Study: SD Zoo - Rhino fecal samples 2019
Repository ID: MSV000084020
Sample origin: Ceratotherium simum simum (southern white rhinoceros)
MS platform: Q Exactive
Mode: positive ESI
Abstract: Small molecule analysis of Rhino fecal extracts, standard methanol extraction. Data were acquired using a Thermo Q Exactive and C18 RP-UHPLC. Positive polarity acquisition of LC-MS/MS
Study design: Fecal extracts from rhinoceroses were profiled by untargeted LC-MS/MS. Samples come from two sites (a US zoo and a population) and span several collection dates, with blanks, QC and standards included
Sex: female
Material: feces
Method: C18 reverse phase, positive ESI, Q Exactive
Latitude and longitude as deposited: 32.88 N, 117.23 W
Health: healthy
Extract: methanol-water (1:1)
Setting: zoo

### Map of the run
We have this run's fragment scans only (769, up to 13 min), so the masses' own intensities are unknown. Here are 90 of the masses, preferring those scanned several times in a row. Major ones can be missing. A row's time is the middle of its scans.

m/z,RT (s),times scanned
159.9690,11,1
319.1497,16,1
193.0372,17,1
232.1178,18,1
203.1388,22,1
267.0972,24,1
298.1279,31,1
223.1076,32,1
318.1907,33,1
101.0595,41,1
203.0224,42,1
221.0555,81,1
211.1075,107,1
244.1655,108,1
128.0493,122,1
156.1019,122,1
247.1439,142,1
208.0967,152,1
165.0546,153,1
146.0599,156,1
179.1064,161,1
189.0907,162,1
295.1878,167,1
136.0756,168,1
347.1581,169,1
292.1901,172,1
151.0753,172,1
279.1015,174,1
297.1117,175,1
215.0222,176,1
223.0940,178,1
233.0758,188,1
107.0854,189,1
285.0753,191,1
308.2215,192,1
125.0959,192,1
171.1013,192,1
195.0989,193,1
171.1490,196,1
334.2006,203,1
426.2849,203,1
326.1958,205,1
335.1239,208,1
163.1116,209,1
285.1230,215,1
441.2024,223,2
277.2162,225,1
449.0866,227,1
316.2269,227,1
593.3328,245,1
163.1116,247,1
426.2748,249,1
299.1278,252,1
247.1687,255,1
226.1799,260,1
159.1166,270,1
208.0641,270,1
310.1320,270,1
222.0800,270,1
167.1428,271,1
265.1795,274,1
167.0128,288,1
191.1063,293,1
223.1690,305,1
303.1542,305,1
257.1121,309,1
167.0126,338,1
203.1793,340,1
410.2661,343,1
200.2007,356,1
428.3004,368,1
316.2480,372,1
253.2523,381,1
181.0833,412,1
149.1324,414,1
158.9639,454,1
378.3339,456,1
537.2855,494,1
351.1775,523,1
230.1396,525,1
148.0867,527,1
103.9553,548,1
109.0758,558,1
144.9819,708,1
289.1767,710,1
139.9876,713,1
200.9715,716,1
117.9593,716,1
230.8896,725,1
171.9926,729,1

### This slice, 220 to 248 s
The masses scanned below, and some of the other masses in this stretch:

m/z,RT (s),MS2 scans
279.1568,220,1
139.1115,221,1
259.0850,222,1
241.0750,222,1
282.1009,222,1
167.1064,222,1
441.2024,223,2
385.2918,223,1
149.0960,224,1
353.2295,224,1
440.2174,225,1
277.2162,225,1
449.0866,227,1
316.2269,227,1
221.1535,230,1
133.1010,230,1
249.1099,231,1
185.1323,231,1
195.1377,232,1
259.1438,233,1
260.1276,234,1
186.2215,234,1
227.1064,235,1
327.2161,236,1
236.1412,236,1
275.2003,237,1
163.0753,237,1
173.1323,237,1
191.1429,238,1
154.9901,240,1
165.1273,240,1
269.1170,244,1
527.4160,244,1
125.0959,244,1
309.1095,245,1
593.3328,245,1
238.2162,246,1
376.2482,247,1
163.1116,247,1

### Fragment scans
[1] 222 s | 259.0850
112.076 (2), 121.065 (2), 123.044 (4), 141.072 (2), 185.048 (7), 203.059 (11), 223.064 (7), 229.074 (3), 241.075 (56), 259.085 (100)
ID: Likely metal adduct ion. Estimated probability 0.90.

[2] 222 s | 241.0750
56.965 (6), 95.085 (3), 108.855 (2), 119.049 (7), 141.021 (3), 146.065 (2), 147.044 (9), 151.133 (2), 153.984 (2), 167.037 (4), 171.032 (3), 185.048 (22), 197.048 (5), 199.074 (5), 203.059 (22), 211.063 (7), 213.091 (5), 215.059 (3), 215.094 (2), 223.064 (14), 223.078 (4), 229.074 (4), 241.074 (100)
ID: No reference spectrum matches. No confident formula. Precursor loses H2O to 223.064. By mass alone: 119.049 C8H7O+, 95.085 C7H11+.

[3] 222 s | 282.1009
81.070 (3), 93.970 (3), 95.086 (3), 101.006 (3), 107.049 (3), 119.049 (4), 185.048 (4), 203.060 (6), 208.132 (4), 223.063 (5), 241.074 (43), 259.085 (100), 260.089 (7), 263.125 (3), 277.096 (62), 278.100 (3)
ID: Likely metal adduct ion. Estimated probability 0.75.

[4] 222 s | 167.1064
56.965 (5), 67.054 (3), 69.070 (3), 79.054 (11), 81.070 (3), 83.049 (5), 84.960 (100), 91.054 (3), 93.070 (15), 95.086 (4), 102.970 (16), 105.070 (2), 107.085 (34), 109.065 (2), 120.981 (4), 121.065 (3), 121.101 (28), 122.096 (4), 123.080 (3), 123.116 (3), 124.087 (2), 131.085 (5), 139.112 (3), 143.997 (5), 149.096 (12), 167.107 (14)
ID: Composition C10H15O2+; not identified further.

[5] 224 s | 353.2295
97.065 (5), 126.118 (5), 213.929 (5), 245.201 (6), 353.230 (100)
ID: Best ion formula, uncertain: C18H34NaO5+. A better scan would help confirm this.

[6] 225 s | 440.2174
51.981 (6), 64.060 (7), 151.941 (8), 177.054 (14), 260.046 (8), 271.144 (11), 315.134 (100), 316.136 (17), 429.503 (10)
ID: Best ion formula, uncertain: C24H30N3O5+. A better scan would help confirm this. Estimated probability 0.80.
Peak formulas, by exact mass: 177.054: C10H9O3+; 271.144: C16H19N2O2+; 315.134: C17H19N2O4+

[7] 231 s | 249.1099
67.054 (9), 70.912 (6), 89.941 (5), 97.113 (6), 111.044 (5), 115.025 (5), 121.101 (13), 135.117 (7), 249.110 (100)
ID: Best ion formula, uncertain: C12H18NaO4+. A better scan would help confirm this. Estimated probability 0.85.
Chance of each structure for C12H18O4 [M+Na]+: CC(=O)OC1CCC2C(OC(C)=O)CCC12, p=19%; (6-acetyloxy-2-bicyclo[2.2.1]heptanyl)methyl acetate, CC(=O)OCC1CC2CC(OC(C)=O)C1C2, p=9%; not listed, p=72%
Peak formulas, by exact mass: 67.054: C5H7+; 111.044: C6H7O2+; 121.101: C9H13+; 135.117: C10H15+; 249.110: C12H18NaO4+ (precursor)

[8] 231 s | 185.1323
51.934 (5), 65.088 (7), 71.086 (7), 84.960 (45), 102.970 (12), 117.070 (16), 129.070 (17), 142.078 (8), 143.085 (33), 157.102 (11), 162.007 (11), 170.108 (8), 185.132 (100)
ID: Best ion formula, uncertain: C14H17+. Estimated probability 0.85.
Peak formulas, by exact mass: 71.086: C5H11+; 117.070: C9H9+ (C5H8 lost); 129.070: C10H9+ (C4H8 lost); 142.078: C11H10+•; 143.085: C11H11+ (C3H6 lost); 157.102: C12H13+ (C2H4 lost); 170.108: C13H14+•; 185.132: C14H17+ (precursor)

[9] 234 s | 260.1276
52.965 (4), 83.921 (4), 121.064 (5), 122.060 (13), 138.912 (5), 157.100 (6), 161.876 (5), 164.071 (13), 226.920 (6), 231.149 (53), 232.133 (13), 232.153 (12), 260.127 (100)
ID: Best ion formula, uncertain: C15H18NO3+. A better scan would help confirm this.

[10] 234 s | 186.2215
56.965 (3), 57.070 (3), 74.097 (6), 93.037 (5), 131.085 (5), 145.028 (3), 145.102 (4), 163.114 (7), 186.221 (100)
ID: Best ion formula, uncertain: C12H28N+.

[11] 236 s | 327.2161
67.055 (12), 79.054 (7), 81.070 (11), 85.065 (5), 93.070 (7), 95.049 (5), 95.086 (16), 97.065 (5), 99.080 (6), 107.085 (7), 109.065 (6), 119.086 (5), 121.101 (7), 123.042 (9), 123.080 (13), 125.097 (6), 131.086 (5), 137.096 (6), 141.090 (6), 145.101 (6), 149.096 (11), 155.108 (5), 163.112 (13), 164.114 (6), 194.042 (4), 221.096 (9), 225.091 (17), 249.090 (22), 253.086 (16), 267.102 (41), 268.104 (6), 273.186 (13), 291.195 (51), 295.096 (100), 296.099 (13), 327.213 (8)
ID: Composition C18H31O5+; not identified further. Some main peaks are unassigned, so the spectrum may be mixed.

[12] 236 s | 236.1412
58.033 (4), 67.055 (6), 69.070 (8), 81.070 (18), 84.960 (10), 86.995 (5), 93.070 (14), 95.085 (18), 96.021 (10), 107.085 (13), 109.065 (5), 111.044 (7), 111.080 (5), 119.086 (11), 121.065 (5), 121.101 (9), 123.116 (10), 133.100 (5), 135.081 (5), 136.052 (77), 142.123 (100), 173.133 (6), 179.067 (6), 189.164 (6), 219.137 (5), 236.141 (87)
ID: Likely formula C11H22ClNO2 ([M+H]+, ion C11H23ClNO2+). Estimated probability 0.70.
Chance of each structure for C11H22ClNO2 [M+H]+: CC1(C)CC(O)CC(C)(C)N1OCCCl (in silico), p=19%; not listed, p=81%
Peak formulas, by exact mass: 67.055: C5H7+; 69.070: C5H9+; 81.070: C6H9+; 93.070: C7H9+; 95.085: C7H11+; 96.021: C2H7ClNO+; 107.085: C8H11+; 109.065: C7H9O+; 111.080: C7H11O+; 119.086: C9H11+; 121.101: C9H13+; 123.116: C9H15+; 136.052: C5H11ClNO+; 142.123: C8H16NO+ (C3H7ClO lost); 236.141: C11H23ClNO2+ (precursor)

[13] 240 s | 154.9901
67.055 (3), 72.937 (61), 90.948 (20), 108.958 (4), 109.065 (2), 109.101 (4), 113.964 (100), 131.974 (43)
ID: Likely inorganic or metal-containing ion. Estimated probability 0.80.

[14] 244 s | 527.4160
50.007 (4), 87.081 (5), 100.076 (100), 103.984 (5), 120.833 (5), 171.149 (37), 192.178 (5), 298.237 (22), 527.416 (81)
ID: Best ion formula, uncertain: C28H55N4O5+. Another ion of the same compound would help confirm this. Estimated probability 0.55.
Peak formulas, by exact mass: 87.081: C5H11O+; 100.076: C5H10NO+; 171.149: C9H19N2O+; 298.237: C17H32NO3+; 527.416: C28H55N4O5+ (precursor)

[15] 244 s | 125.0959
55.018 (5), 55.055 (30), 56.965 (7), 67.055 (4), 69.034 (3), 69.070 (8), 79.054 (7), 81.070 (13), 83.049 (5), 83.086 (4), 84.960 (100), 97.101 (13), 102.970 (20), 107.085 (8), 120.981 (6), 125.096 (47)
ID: Likely formula C8H12O ([M+H]+, ion C8H13O+). Some main peaks are unassigned, so the spectrum may be mixed.

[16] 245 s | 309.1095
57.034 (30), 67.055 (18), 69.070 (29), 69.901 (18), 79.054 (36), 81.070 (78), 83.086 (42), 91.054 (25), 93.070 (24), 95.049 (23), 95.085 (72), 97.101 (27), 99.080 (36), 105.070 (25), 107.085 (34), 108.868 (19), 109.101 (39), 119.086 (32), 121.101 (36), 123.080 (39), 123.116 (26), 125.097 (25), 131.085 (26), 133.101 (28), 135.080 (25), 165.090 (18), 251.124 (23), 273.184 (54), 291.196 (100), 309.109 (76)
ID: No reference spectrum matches. No confident formula. By mass alone: 135.080 C9H11O+, 133.101 C10H13+, 131.085 C10H11+, 123.116 C9H15+, 121.101 C9H13+, 119.086 C9H11+, 109.101 C8H13+, 107.085 C8H11+, 105.070 C8H9+, 99.080 C6H11O+, 97.101 C7H13+, 95.085 C7H11+, 95.049 C6H7O+, 93.070 C7H9+, 91.054 C7H7+, 83.086 C6H11+, 81.070 C6H9+, 79.054 C6H7+, 69.070 C5H9+, 57.034 C3H5O+. Possible markers: 91.054 (benzyl or tropylium).

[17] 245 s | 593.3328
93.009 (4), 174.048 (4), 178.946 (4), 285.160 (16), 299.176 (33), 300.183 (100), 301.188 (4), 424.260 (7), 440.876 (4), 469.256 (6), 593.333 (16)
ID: Likely formula C33H44N4O6 ([M+H]+, ion C33H45N4O6+). Estimated probability 0.94.
Chance of each structure for C33H44N4O6 [M+H]+: Urobilinogen, CCC1=C(C)C(Cc2[nH]c(Cc3[nH]c(CC4NC(=O)C(C)=C4CC)c(C)c3CCC(=O)O)c(CCC(=O)O)c2C)NC1=O, p=49%; CCC=C(C)C(Cc1[nH]c(C=C2N=C(CC3NC(=O)C(C)=C3CC)C(C)=C2CCC(=O)O)c(CCC(=O)O)c1C)NC=O, p=4%; not listed, p=47%
Peak formulas, by exact mass: 285.160: C17H21N2O2+; 299.176: C18H23N2O2+; 300.183: C18H24N2O2+•; 593.333: C33H45N4O6+ (precursor)

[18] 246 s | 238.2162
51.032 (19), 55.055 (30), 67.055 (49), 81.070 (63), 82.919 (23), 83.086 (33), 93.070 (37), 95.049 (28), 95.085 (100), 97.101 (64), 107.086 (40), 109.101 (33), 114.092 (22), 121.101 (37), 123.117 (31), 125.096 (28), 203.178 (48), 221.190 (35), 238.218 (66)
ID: Composition C15H28NO+; not identified further. Estimated probability 0.96.
Peak formulas, by exact mass: 55.055: C4H7+; 67.055: C5H7+; 81.070: C6H9+; 83.086: C6H11+; 93.070: C7H9+; 95.049: C6H7O+; 95.085: C7H11+; 97.101: C7H13+; 107.086: C8H11+; 109.101: C8H13+; 114.092: C6H12NO+; 121.101: C9H13+; 123.117: C9H15+; 125.096: C8H13O+; 221.190: C15H25O+ (NH3 lost); 238.218: C15H28NO+ (precursor)

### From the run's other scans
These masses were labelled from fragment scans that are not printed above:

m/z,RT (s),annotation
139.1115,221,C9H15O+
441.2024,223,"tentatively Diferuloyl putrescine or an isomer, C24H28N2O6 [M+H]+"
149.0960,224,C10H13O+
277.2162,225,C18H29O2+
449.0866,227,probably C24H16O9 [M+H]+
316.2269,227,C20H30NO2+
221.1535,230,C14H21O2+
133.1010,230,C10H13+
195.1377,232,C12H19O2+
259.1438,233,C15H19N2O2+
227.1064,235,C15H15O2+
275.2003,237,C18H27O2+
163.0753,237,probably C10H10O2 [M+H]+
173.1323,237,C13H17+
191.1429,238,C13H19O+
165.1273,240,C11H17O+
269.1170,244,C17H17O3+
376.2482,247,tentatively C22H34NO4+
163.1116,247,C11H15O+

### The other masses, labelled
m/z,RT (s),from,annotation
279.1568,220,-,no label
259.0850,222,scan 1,probably a metal adduct ion
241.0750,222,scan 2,no label
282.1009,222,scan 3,probably a metal adduct ion
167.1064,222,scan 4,probably C10H15O2+
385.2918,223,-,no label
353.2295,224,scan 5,tentatively C18H34NaO5+
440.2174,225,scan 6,tentatively C24H30N3O5+
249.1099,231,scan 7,tentatively C12H18NaO4+
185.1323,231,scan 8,tentatively C14H17+
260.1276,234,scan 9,tentatively C15H18NO3+
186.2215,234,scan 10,tentatively C12H28N+
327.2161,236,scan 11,probably C18H31O5+ (the spectrum may be mixed)
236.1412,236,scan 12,probably C11H22ClNO2 [M+H]+
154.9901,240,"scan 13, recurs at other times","probably an inorganic or metal-containing ion (perhaps background, or a peak's tail)"
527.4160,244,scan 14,tentatively C28H55N4O5+
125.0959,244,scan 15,probably C8H12O [M+H]+ (the spectrum may be mixed)
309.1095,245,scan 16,no label
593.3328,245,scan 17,probably C33H44N4O6 [M+H]+
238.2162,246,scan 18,C15H28NO+